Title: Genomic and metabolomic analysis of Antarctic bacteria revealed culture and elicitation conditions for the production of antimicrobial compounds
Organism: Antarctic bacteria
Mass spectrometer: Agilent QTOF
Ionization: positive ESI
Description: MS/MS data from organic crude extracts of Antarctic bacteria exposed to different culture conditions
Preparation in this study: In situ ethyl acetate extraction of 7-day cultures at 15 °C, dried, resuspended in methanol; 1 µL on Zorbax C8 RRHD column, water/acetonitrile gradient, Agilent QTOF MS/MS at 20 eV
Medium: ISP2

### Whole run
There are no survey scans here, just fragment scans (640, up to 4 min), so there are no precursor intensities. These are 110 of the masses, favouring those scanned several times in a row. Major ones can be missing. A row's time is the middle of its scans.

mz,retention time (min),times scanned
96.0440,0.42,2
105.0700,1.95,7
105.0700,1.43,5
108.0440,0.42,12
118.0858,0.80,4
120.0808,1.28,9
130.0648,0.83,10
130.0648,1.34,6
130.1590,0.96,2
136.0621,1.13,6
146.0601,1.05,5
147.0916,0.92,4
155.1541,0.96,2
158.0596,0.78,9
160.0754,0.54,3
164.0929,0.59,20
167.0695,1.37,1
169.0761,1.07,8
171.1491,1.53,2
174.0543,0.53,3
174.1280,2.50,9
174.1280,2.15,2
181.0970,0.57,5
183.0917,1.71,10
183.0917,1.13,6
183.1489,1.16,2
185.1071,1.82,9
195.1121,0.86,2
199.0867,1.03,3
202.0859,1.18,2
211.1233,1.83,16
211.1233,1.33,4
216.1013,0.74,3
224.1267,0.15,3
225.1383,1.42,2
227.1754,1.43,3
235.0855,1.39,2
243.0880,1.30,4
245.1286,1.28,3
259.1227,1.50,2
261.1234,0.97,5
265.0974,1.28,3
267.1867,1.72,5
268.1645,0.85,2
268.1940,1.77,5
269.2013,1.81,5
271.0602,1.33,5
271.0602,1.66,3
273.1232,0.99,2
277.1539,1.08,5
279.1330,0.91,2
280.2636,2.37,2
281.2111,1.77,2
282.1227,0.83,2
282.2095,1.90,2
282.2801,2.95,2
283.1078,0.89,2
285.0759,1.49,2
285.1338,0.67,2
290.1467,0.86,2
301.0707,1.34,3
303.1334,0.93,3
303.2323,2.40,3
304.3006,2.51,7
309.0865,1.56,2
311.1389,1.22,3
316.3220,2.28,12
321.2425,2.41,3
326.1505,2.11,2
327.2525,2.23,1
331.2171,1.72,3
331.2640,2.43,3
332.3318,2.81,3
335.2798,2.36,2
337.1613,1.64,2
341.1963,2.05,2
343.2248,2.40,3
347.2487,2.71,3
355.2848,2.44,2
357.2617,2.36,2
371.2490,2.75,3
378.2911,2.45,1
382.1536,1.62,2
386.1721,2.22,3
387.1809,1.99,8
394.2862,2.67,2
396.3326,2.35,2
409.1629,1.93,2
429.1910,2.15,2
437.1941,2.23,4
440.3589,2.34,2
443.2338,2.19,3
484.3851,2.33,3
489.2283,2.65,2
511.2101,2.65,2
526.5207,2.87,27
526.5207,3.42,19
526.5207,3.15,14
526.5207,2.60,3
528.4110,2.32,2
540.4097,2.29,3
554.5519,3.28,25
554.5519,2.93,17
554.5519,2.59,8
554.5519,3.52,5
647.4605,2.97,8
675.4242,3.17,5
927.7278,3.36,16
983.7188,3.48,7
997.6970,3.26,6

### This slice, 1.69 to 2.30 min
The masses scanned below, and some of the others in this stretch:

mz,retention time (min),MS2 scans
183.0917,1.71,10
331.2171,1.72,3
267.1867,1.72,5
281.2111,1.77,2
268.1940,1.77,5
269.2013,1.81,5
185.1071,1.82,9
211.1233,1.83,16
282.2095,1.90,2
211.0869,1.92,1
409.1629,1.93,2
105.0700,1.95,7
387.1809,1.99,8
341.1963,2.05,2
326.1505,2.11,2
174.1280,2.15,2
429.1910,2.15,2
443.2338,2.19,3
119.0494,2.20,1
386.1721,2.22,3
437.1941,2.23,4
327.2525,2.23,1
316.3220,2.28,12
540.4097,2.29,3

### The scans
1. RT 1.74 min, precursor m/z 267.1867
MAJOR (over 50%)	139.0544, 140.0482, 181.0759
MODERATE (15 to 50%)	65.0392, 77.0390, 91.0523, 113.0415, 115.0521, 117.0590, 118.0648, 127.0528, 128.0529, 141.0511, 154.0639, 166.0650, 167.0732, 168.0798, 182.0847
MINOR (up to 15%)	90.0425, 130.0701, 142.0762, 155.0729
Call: Reads as calcium adduct ion (CaC14H29NO+). Estimated probability 0.55.

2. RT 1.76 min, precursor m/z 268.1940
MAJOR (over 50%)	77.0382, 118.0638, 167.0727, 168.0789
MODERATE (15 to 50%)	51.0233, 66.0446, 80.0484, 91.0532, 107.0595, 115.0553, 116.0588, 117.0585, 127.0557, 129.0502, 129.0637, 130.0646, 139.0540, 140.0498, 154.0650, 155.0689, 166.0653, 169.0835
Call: Small ions: 51.0233 C4H3+.

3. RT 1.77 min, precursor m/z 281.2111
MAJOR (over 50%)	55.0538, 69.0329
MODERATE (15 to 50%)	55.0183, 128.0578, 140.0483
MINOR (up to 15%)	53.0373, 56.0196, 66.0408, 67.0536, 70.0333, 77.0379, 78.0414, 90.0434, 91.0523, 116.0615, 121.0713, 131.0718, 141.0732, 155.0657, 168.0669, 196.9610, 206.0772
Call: Best ion formula, uncertain: C17H29O3+. Estimated probability 0.61.
Peak assignments:
  91.0523 = C7H7+
  77.0379 = C6H5+
  69.0329 = C4H5O+
  67.0536 = C5H7+
  55.0538 = C4H7+
  55.0183 = C3H3O+
  53.0373 = C4H5+

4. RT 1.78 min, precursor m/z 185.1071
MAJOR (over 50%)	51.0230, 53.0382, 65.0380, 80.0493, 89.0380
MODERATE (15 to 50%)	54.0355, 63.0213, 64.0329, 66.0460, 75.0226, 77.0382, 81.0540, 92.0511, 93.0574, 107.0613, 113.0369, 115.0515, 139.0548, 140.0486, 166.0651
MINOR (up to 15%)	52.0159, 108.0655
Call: C12H13N2+; most likely C12H12N2 as [M+H]+. No structure assigned. Estimated probability 0.98.
Peak assignments:
  140.0486 = C10H6N+ (C2H7N lost)
  139.0548 = C11H7+ (CH6N2 lost)
  113.0369 = C9H5+ (C3H8N2 lost)
  107.0613 = C6H7N2+ (C6H6 lost)
  89.0380 = C7H5+ (C5H8N2 lost)
  80.0493 = C5H6N+
  77.0382 = C6H5+
  65.0380 = C5H5+
  63.0213 = C5H3+
  53.0382 = C4H5+
  51.0230 = C4H3+

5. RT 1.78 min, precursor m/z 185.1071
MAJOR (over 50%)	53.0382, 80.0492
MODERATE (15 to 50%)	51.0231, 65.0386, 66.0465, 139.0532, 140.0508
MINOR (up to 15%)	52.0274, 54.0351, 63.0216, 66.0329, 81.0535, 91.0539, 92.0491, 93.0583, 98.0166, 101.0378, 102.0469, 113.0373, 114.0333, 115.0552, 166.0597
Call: C12H13N2+; most likely C12H12N2 as [M+H]+. No structure assigned. Estimated probability 0.97.
Peak assignments:
  139.0532 = C11H7+ (CH6N2 lost)
  115.0552 = C9H7+ (C3H6N2 lost)
  113.0373 = C9H5+ (C3H8N2 lost)
  101.0378 = C8H5+ (C4H8N2 lost)
  92.0491 = C6H6N+ (C6H7N lost)
  91.0539 = C7H7+ (C5H6N2 lost)
  80.0492 = C5H6N+
  66.0329 = C4H4N+
  65.0386 = C5H5+
  63.0216 = C5H3+
  54.0351 = C3H4N+
  53.0382 = C4H5+
  51.0231 = C4H3+

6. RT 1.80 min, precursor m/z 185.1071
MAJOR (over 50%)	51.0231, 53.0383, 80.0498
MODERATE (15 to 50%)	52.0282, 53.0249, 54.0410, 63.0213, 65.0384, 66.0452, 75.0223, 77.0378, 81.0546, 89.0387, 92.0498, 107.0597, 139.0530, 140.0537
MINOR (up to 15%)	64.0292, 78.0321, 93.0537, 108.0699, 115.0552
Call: C12H13N2+; most likely C12H12N2 as [M+H]+. No structure assigned. Estimated probability 0.98.
Peak assignments:
  139.0530 = C11H7+ (CH6N2 lost)
  115.0552 = C9H7+ (C3H6N2 lost)
  107.0597 = C6H7N2+ (C6H6 lost)
  92.0498 = C6H6N+ (C6H7N lost)
  89.0387 = C7H5+ (C5H8N2 lost)
  80.0498 = C5H6N+
  78.0321 = C5H4N+
  77.0378 = C6H5+
  65.0384 = C5H5+
  63.0213 = C5H3+
  53.0383 = C4H5+
  51.0231 = C4H3+

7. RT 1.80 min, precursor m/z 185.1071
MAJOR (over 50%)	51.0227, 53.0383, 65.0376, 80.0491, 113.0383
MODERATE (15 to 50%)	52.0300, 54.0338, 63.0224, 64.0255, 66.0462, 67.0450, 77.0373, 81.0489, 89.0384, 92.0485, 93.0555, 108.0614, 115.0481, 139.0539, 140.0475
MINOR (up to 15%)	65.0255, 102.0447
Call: C12H13N2+; most likely C12H12N2 as [M+H]+. No structure assigned. Estimated probability 0.97.
Peak assignments:
  140.0475 = C10H6N+ (C2H7N lost)
  139.0539 = C11H7+ (CH6N2 lost)
  113.0383 = C9H5+ (C3H8N2 lost)
  92.0485 = C6H6N+ (C6H7N lost)
  89.0384 = C7H5+ (C5H8N2 lost)
  80.0491 = C5H6N+
  77.0373 = C6H5+
  65.0376 = C5H5+
  63.0224 = C5H3+
  54.0338 = C3H4N+
  53.0383 = C4H5+
  51.0227 = C4H3+

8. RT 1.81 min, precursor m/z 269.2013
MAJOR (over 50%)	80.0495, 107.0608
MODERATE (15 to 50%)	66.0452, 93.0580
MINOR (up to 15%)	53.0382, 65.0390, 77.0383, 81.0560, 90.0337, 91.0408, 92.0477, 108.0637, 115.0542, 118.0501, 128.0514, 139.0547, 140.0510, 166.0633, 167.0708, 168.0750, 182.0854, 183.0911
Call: Likely 6PPD, CC(C)CC(C)Nc1ccc(Nc2ccccc2)cc1 (C18H24N2, [M+H]+). Estimated probability 0.89. Likely class: Organonitrogen compounds.
Candidates for C18H24N2 [M+H]+, with the chance of each:
  6PPD, CC(C)CC(C)Nc1ccc(Nc2ccccc2)cc1, p=0.89
  4-N-hexan-2-yl-1-N-phenylbenzene-1,4-diamine, CCCCC(C)Nc1ccc(Nc2ccccc2)cc1, p=0.04
  other, p=0.07
Peak assignments:
  183.0911 = C12H11N2+ (C6H14 lost)
  139.0547 = C11H7+
  115.0542 = C9H7+
  107.0608 = C6H7N2+
  92.0477 = C6H6N+
  90.0337 = C6H4N+
  80.0495 = C5H6N+
  77.0383 = C6H5+ phenyl
  65.0390 = C5H5+
  53.0382 = C4H5+

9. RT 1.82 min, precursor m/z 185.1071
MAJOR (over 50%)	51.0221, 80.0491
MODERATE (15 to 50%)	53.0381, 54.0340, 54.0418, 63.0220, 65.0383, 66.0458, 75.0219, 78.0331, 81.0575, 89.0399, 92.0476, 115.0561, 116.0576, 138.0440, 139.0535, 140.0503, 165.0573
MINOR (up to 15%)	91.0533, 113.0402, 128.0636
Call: C12H13N2+; most likely C12H12N2 as [M+H]+. No structure assigned. Estimated probability 0.96.
Peak assignments:
  140.0503 = C10H6N+ (C2H7N lost)
  139.0535 = C11H7+ (CH6N2 lost)
  92.0476 = C6H6N+ (C6H7N lost)
  91.0533 = C7H7+ (C5H6N2 lost)
  89.0399 = C7H5+ (C5H8N2 lost)
  80.0491 = C5H6N+
  78.0331 = C5H4N+
  65.0383 = C5H5+
  63.0220 = C5H3+
  54.0340 = C3H4N+
  53.0381 = C4H5+
  51.0221 = C4H3+

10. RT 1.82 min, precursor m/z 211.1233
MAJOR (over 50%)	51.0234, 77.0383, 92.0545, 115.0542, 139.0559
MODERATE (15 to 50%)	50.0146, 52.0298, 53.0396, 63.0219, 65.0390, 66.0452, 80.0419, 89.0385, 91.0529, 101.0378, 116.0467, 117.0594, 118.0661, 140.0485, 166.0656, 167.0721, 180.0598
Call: C14H15N2+; most likely C14H14N2 as [M+H]+. No structure assigned. Estimated probability 0.86.
Candidates for C14H14N2 [M+H]+, with the chance of each:
  N,N-diphenylaziridin-1-amine, c1ccc(N(c2ccccc2)N2CC2)cc1, p=0.07
  2-ethenyl-1,1-diphenylhydrazine, C=CNN(c1ccccc1)c1ccccc1, p=0.05
  other, p=0.88
Peak assignments:
  166.0656 = C12H8N+ (C2H7N lost)
  140.0485 = C10H6N+ (C4H9N lost)
  118.0661 = C8H8N+ (C6H7N lost)
  115.0542 = C9H7+ (C5H8N2 lost)
  101.0378 = C8H5+
  91.0529 = C7H7+
  89.0385 = C7H5+
  77.0383 = C6H5+
  65.0390 = C5H5+
  63.0219 = C5H3+
  53.0396 = C4H5+
  51.0234 = C4H3+

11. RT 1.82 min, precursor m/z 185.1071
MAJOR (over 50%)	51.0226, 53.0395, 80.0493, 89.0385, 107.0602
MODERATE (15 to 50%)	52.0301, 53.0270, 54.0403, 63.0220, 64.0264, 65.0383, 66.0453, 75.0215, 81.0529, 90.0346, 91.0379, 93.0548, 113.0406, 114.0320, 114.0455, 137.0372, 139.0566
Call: C12H13N2+; most likely C12H12N2 as [M+H]+. No structure assigned. Estimated probability 0.97.
Peak assignments:
  107.0602 = C6H7N2+ (C6H6 lost)
  90.0346 = C6H4N+ (C6H9N lost)
  89.0385 = C7H5+ (C5H8N2 lost)
  80.0493 = C5H6N+
  65.0383 = C5H5+
  63.0220 = C5H3+
  53.0395 = C4H5+
  51.0226 = C4H3+

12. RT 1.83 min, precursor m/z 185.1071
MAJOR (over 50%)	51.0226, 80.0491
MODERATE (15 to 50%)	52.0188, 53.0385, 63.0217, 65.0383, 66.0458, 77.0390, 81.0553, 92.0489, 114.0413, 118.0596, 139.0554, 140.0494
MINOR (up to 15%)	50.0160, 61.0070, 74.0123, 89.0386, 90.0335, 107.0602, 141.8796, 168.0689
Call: C12H13N2+; most likely C12H12N2 as [M+H]+. No structure assigned. Estimated probability 0.97.
Peak assignments:
  140.0494 = C10H6N+ (C2H7N lost)
  139.0554 = C11H7+ (CH6N2 lost)
  107.0602 = C6H7N2+ (C6H6 lost)
  92.0489 = C6H6N+ (C6H7N lost)
  90.0335 = C6H4N+ (C6H9N lost)
  89.0386 = C7H5+ (C5H8N2 lost)
  80.0491 = C5H6N+
  77.0390 = C6H5+
  65.0383 = C5H5+
  63.0217 = C5H3+
  53.0385 = C4H5+
  52.0188 = C3H2N+
  51.0226 = C4H3+

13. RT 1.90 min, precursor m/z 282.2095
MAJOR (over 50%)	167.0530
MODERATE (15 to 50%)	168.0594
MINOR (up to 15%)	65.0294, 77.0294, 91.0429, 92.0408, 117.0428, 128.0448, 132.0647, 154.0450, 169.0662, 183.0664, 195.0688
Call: Likely siloxane background ion. Estimated probability 0.95.

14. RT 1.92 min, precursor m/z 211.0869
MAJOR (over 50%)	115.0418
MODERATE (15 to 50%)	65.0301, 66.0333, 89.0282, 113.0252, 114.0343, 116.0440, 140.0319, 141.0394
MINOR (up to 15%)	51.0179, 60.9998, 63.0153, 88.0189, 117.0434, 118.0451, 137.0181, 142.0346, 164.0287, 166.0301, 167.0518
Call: C13H11N2O+; most likely C13H10N2O as [M+H]+. No structure assigned. A better scan would help confirm this. Estimated probability 0.81.
Peak assignments:
  66.0333 = C4H4N+

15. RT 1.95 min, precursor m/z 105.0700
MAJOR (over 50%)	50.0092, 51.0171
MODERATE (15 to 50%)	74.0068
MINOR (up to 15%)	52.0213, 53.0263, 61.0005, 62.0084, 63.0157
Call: Composition C8H9+; not identified further. Much of the strong signal is not assigned to this ion.

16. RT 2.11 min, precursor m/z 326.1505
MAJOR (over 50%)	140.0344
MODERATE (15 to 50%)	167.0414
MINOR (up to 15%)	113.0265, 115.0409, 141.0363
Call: C18H20N3O3+; most likely C18H19N3O3 as [M+H]+. No structure assigned. A better scan would help confirm this. Estimated probability 0.81.
Candidates for C18H19N3O3 [M+H]+, with the chance of each:
  CC(C)CC(NC(=O)c1cc2c(cn1)[nH]c1ccccc12)C(=O)O, p=0.06
  CCC(C)C(NC(=O)c1cc2c(cn1)[nH]c1ccccc12)C(=O)O, p=0.05
  other, p=0.89
Peak assignments:
  140.0344 = C6H6NO3+

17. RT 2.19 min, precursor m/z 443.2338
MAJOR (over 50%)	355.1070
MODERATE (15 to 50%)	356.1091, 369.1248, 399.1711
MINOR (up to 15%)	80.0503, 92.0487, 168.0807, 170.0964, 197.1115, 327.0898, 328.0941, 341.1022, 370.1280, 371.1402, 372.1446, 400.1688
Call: Best ion formula, uncertain: C28H31N2O3+. Much of the strong signal is not assigned to this ion.

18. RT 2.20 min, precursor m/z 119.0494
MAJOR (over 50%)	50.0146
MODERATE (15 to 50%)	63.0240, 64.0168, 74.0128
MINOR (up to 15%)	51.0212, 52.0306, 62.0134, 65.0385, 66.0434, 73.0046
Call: C8H7O+; most likely C8H6O as [M+H]+. No structure assigned. Estimated probability 0.87.
Peak assignments:
  65.0385 = C5H5+ (C3H2O lost)
  63.0240 = C5H3+ (C3H4O lost)
  51.0212 = C4H3+ (C4H4O lost)

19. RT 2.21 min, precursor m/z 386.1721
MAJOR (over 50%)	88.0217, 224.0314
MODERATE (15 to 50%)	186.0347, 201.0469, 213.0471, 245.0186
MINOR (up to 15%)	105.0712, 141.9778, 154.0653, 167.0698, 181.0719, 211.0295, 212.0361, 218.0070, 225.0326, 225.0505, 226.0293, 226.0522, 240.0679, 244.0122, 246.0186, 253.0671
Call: Ranked ion formulas (unconfirmed): C17H28N3O5S+ 0.10.

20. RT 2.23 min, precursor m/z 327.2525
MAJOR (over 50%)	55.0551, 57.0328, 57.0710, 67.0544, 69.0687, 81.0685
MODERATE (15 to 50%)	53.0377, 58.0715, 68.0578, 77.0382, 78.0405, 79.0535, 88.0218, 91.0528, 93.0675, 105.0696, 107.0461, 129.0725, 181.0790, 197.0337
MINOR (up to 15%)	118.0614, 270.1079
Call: Composition C19H35O4+; not identified further. Estimated probability 0.98.
Peak assignments:
  105.0696 = C8H9+
  91.0528 = C7H7+
  81.0685 = C6H9+
  79.0535 = C6H7+
  77.0382 = C6H5+
  69.0687 = C5H9+
  67.0544 = C5H7+
  57.0710 = C4H9+
  57.0328 = C3H5O+
  55.0551 = C4H7+
  53.0377 = C4H5+

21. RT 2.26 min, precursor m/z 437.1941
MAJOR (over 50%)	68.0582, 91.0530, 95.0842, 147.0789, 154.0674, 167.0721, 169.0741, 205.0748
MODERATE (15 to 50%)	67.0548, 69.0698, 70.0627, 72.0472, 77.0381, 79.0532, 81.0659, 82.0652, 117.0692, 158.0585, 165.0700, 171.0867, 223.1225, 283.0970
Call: Best ion formula, uncertain: C24H30NaO6+. A better scan would help confirm this.

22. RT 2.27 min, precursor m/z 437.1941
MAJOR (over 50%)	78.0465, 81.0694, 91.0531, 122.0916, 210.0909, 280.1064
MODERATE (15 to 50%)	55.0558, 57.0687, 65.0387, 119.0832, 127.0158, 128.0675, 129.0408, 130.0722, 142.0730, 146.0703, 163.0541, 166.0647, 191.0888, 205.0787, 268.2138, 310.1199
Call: Small ions: 65.0387 C5H5+, 57.0687 C4H9+.

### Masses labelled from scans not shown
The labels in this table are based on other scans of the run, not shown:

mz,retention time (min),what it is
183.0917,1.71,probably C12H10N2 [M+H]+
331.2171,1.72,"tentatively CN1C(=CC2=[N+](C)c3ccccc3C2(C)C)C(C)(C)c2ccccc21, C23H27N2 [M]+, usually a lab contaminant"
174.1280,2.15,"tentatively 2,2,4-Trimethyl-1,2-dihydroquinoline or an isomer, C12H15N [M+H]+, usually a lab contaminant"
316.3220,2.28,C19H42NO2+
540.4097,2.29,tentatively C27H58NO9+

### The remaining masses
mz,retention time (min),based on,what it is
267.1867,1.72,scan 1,probably a calcium adduct ion
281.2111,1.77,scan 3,tentatively C17H29O3+
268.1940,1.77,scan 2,unknown
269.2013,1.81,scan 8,"likely 6PPD, C18H24N2 [M+H]+, usually a lab contaminant"
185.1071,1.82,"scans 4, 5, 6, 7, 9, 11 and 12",probably C12H12N2 [M+H]+
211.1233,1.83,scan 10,probably C14H14N2 [M+H]+
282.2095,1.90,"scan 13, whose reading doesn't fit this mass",unknown
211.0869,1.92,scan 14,probably C13H10N2O [M+H]+
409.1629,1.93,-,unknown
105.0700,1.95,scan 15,probably C8H9+ (the spectrum may be mixed)
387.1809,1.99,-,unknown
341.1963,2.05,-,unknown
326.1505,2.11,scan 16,probably C18H19N3O3 [M+H]+
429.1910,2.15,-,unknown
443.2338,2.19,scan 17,tentatively C28H31N2O3+ (the spectrum may be mixed)
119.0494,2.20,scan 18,probably C8H6O [M+H]+
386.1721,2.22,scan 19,unknown
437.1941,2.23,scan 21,tentatively C24H30NaO6+
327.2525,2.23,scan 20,C19H35O4+